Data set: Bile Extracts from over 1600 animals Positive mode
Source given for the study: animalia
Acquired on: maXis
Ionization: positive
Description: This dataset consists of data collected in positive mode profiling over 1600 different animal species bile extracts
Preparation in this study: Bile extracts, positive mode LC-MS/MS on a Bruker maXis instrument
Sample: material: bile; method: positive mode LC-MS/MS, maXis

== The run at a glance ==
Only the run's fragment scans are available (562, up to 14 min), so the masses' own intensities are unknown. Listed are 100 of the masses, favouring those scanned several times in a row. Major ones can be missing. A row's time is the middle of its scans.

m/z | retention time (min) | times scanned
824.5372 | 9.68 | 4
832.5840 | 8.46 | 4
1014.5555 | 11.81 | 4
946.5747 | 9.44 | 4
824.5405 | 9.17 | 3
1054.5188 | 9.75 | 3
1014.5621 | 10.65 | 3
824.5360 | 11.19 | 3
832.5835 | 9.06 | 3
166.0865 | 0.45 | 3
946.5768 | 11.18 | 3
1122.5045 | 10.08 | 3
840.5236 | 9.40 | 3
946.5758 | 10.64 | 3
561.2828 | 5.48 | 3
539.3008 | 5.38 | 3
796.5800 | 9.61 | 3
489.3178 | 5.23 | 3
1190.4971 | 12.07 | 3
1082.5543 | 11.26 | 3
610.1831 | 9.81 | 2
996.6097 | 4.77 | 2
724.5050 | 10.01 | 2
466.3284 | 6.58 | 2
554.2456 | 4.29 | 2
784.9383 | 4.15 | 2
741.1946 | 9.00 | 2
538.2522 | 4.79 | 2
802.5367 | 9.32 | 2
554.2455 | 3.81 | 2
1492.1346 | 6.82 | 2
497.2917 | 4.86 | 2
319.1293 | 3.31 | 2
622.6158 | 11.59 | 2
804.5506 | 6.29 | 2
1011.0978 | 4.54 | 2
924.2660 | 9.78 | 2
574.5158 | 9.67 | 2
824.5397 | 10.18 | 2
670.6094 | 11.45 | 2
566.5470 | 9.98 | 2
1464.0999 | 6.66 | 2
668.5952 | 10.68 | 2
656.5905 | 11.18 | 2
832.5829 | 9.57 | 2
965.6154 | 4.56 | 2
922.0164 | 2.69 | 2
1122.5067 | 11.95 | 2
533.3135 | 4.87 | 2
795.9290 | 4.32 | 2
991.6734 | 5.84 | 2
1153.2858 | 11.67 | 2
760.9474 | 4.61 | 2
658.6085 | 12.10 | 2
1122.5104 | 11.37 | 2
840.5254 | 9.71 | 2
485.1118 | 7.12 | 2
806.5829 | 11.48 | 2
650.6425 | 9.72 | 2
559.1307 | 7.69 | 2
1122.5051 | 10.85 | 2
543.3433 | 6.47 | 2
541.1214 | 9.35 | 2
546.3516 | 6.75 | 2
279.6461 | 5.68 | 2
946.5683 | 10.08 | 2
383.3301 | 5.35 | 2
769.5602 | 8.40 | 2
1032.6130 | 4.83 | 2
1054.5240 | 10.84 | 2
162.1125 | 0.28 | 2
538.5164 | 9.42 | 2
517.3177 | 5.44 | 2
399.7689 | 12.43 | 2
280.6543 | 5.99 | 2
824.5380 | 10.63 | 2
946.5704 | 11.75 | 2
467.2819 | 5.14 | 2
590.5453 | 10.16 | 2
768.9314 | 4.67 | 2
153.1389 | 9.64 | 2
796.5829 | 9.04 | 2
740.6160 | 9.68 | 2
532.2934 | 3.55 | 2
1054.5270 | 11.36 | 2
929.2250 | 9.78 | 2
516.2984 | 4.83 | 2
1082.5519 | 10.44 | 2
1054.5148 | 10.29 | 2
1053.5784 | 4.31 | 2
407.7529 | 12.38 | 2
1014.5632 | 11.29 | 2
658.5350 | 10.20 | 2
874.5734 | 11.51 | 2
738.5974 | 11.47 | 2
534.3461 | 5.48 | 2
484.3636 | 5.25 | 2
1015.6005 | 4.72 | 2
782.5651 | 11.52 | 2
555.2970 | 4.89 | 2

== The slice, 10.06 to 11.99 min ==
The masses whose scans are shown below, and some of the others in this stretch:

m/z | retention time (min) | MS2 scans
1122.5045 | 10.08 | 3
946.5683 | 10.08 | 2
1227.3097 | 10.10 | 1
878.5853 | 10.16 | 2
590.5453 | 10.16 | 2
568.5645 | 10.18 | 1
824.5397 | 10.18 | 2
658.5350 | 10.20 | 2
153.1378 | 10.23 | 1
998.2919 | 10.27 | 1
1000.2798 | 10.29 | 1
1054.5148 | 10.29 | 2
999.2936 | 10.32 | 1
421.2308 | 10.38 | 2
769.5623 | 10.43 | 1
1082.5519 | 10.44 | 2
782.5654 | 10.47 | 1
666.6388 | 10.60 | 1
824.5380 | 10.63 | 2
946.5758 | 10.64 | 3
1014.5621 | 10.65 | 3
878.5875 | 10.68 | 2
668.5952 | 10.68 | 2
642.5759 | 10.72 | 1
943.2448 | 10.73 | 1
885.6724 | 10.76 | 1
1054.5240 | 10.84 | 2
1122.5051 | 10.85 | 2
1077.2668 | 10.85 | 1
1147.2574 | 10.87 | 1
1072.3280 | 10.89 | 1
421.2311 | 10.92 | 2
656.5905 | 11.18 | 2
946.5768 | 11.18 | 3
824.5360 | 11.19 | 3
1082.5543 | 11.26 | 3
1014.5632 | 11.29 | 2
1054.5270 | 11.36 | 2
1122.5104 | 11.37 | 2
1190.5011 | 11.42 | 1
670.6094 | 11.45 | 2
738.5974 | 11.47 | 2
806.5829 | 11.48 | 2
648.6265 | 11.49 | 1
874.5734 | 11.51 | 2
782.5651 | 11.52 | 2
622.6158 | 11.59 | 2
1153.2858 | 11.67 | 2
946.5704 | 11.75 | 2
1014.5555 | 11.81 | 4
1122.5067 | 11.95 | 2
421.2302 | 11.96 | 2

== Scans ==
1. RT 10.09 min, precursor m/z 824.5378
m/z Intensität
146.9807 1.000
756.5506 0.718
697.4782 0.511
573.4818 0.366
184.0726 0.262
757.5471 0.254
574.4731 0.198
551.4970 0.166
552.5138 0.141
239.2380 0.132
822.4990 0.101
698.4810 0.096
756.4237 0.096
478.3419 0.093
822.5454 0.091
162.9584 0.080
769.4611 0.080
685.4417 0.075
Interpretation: Tentative composition C45H79NO10P+. A better scan would help confirm this. Estimated probability 0.71.
Fragment ions: 697.4782 C39H70O8P+; 685.4417 C37H66O9P+; 552.5138 C38H66NO+; 478.3419 C28H49NO3P+; 239.2380 C16H31O+; 184.0726 C5H15NO4P+

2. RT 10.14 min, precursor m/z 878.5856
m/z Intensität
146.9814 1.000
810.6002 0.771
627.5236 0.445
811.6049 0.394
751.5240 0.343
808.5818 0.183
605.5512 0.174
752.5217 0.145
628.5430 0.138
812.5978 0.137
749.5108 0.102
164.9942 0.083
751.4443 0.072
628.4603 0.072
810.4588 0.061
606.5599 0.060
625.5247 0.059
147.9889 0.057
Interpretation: Tentative composition C47H86NNaO10P+. Another ion of the same compound would help confirm this. Estimated probability 0.65.
Fragment ions: 811.6049 C46H86NO8P+•; 605.5512 C39H73O4+; 146.9814 C2H5NaO4P+

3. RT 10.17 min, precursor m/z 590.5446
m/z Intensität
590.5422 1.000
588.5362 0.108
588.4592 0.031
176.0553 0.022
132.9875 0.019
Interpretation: Likely inorganic or metal-containing ion. A better scan would help confirm this. Estimated probability 0.78.

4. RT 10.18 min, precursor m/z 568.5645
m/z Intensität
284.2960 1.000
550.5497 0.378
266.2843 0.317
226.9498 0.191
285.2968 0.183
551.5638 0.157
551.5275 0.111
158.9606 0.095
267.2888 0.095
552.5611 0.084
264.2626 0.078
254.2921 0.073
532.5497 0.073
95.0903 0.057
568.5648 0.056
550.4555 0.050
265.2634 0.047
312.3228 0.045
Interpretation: Likely formula C36H73NO3 ([M+H]+, ion C36H74NO3+). Estimated probability 0.93. Likely class: Sphingolipids. A better scan would help confirm this.
Fragment ions: 568.5648 precursor; 284.2960 C18H38NO+; 266.2843 C18H36N+

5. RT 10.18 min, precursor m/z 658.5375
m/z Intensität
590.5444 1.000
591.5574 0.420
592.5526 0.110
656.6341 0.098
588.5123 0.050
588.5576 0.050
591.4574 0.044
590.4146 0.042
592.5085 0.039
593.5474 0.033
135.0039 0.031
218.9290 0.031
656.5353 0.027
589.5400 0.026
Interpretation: Likely inorganic or metal-containing ion. Estimated probability 0.80.

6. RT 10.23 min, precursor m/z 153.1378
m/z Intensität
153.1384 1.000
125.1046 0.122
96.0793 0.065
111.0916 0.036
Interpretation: Tentative composition C9H17N2+. A better scan would help confirm this.

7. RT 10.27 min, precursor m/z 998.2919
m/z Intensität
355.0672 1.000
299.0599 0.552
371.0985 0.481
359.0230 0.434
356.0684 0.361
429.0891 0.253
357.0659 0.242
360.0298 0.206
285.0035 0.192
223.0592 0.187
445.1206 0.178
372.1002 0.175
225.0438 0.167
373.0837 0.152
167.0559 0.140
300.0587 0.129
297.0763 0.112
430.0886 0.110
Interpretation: Likely siloxane background ion. Estimated probability 0.95.

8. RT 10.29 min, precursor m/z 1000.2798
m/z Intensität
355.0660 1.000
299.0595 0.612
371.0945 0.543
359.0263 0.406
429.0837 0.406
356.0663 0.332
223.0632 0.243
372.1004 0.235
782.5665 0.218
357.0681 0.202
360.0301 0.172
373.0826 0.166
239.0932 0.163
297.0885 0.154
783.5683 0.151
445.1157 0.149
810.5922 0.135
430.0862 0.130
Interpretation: Likely siloxane background ion. Estimated probability 0.95.

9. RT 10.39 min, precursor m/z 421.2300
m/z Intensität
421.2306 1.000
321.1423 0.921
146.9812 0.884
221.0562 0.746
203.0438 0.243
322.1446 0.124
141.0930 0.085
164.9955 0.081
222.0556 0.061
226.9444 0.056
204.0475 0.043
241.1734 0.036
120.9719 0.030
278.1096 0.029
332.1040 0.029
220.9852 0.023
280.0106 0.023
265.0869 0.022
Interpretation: Likely formula C18H39O7P ([M+Na]+, ion C18H39NaO7P+). Estimated probability 0.98. Likely class: Organic phosphoric acids and derivatives.
Chance of each structure for C18H39O7P [M+Na]+: 17% Tri(butoxyethyl)phosphate, CCCCOCCOP(=O)(OCCOCCCC)OCCOCCCC; 83% not listed
Fragment ions: 421.2306 precursor; 321.1423 C12H27NaO6P+; 203.0438 C6H13NaO4P+; 146.9812 C2H5NaO4P+

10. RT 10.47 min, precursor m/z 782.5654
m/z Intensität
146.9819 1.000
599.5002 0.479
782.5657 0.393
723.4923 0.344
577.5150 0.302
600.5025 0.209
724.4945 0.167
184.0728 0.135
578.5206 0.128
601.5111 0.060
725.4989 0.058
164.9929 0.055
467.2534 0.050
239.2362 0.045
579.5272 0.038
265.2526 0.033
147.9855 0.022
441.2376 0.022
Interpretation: The ion is C42H82NNaO8P+. Estimated probability 1.00. Likely class: Glycerophospholipids.
Fragment ions: 782.5657 precursor; 723.4923 C39H73NaO8P+ (C3H9N lost); 467.2534 C23H41NaO6P+; 239.2362 C16H31O+; 164.9929 C2H7NaO5P+; 146.9819 C2H5NaO4P+

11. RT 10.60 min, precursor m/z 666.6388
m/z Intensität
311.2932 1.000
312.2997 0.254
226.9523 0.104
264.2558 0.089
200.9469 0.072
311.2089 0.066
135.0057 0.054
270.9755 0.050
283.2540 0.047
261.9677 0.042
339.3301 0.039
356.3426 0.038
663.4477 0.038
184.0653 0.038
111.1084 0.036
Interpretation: Tentatively dimethylbis[2-(octadecanoyloxy)ethyl]azanium, CCCCCCCCCCCCCCCCCC(=O)OCC[N+](C)(C)CCOC(=O)CCCCCCCCCCCCCCCCC or a related isomer (C42H84NO4, [M]+). Estimated probability 0.52.
Fragment ions: 311.2932 C20H39O2+

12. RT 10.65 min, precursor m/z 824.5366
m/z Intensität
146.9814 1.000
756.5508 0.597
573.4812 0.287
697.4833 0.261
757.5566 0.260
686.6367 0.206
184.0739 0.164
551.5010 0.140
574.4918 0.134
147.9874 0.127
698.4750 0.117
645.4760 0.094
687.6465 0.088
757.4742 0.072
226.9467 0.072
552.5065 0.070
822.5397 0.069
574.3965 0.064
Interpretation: Tentative composition C45H79NO10P+. A better scan would help confirm this. Estimated probability 0.78.
Fragment ions: 698.4750 C38H69NO8P+; 574.4918 C33H69NO4P+; 551.5010 C35H67O4+; 184.0739 C5H15NO4P+

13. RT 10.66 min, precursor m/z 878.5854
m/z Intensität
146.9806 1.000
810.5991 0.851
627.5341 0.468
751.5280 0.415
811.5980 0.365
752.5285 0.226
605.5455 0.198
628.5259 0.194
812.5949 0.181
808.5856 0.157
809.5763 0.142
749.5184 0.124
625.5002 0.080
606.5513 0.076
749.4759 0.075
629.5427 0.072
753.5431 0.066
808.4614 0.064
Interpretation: Tentative composition C47H86NNaO10P+. Another ion of the same compound would help confirm this. Estimated probability 0.68.
Fragment ions: 749.4759 C40H71NaO9P+; 605.5455 C37H74NaO4+; 146.9806 C2H5NaO4P+

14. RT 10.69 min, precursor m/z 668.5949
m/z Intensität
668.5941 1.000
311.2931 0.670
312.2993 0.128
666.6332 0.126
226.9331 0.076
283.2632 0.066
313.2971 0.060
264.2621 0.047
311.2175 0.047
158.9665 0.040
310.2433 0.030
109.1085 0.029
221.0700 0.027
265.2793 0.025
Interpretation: Tentative composition C44H78NO3+. A better scan would help confirm this. Estimated probability 0.71.
Fragment ions: 668.5941 precursor; 311.2931 C20H39O2+; 283.2632 C18H35O2+

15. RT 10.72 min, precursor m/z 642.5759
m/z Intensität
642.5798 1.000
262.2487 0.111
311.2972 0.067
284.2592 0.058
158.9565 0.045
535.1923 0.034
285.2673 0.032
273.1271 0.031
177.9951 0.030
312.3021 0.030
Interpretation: Tentative composition C42H76NO3+. A better scan would help confirm this.

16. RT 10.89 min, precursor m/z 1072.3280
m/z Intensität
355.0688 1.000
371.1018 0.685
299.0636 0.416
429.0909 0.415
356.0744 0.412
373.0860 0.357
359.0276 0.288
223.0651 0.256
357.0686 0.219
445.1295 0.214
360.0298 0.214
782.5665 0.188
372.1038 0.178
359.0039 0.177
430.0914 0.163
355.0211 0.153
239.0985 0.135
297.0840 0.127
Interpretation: Likely siloxane background ion. Estimated probability 0.95.

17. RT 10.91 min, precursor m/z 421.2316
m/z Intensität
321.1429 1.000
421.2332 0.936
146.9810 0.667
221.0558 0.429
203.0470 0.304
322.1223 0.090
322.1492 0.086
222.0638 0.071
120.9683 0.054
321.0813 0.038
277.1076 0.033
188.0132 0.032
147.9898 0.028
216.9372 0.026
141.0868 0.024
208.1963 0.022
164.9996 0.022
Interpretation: Likely formula C18H39O7P ([M+Na]+, ion C18H39NaO7P+). Estimated probability 0.98. Likely class: Organic phosphoric acids and derivatives.
Chance of each structure for C18H39O7P [M+Na]+: 17% Tri(butoxyethyl)phosphate, CCCCOCCOP(=O)(OCCOCCCC)OCCOCCCC; 83% not listed
Fragment ions: 421.2332 precursor; 321.1429 C12H27NaO6P+; 146.9810 C2H5NaO4P+; 120.9683 C2H2O4P+

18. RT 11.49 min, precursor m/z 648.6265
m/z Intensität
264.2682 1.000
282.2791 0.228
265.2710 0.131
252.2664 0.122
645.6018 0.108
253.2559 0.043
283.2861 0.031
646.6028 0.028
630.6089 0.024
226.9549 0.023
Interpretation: Fragments are those of a ceramide. Mass fits Cer 18:1;O2/24:1, C42H81NO3, as [M+H]+.
Fragment ions: 282.2791 C18H36NO+; 264.2682 C18H34N+

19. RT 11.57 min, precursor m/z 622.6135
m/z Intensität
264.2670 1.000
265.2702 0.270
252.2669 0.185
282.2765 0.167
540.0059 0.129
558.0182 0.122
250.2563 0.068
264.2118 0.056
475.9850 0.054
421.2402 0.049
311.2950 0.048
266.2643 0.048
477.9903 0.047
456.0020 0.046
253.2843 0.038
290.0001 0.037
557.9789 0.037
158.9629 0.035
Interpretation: Fragments are those of a ceramide. Mass fits Cer 18:1;O2/22:0, C40H79NO3, as [M+H]+.
Fragment ions: 311.2950 C20H39O2+; 264.2670 C18H34N+; 252.2669 C17H34N+

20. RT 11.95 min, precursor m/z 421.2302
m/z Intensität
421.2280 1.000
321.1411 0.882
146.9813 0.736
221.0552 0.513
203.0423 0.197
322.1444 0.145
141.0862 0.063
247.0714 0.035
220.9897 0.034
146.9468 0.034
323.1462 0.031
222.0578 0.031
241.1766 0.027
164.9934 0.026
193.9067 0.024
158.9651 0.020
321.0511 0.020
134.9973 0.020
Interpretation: Putatively Tri(butoxyethyl)phosphate (C18H39O7P, [M+Na]+): CCCCOCCOP(=O)(OCCOCCCC)OCCOCCCC. (Organic phosphoric acids and derivatives).
Fragment ions: 421.2280 precursor; 247.0714 C8H17NaO5P+; 241.1766 C12H26NaO3+; 221.0552 C6H15NaO5P+; 146.9813 C2H5NaO4P+

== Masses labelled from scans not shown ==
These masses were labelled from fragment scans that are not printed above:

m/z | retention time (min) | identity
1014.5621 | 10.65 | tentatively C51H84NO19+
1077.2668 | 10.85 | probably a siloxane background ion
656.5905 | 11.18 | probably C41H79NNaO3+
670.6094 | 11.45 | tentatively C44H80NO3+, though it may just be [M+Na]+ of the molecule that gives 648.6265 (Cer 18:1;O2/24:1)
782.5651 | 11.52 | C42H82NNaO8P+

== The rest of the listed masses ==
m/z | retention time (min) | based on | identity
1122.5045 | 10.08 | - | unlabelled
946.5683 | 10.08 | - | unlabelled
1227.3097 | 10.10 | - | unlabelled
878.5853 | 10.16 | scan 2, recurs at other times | tentatively C47H86NNaO10P+ (perhaps background, or a peak's tail)
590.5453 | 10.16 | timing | probably [M+Na]+ of the molecule that gives 568.5645 (C36H73NO3)
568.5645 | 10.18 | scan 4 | probably C36H73NO3 [M+H]+
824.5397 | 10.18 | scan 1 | tentatively C45H79NO10P+
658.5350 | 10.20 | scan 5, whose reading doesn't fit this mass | unlabelled
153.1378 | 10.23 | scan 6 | tentatively C9H17N2+
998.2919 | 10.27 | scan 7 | probably a siloxane background ion
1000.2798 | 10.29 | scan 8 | probably a siloxane background ion
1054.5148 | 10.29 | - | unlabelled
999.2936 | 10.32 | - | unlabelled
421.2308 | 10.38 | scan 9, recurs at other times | probably C18H39O7P [M+Na]+ (perhaps background, or a peak's tail)
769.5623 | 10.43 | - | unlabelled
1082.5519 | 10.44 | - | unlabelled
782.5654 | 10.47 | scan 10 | C42H82NNaO8P+
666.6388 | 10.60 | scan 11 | tentatively dimethylbis[2-(octadecanoyloxy)ethyl]azanium or an isomer, C42H84NO4 [M]+, usually a lab contaminant
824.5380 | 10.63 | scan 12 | tentatively C45H79NO10P+
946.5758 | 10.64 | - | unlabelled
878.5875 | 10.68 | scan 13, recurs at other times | tentatively C47H86NNaO10P+ (perhaps background, or a peak's tail)
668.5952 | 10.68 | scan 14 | tentatively C44H78NO3+
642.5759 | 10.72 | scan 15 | tentatively C42H76NO3+
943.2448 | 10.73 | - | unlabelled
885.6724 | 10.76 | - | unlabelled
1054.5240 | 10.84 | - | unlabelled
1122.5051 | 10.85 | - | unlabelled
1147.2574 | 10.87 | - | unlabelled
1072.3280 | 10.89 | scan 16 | probably a siloxane background ion
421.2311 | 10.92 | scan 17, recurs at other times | probably C18H39O7P [M+Na]+ (perhaps background, or a peak's tail)
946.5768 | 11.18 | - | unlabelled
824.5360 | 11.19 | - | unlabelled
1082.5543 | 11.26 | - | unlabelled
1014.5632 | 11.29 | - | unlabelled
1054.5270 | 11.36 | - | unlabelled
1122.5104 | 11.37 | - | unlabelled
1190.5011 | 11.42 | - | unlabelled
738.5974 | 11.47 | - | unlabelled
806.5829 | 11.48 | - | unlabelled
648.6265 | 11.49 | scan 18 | Cer 18:1;O2/24:1, C42H81NO3 [M+H]+
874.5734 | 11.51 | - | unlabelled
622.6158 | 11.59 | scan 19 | Cer 18:1;O2/22:0, C40H79NO3 [M+H]+
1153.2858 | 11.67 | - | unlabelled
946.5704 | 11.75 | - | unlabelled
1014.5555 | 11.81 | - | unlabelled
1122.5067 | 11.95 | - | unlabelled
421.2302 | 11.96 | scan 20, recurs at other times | putatively Tri(butoxyethyl)phosphate, C18H39O7P [M+Na]+, usually a lab contaminant (perhaps background, or a peak's tail)

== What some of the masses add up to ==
- At 10.18 min, 2 masses probably come from one molecule, C36H73NO3: 568.5645 [M+H]+ and 590.5453 [M+Na]+.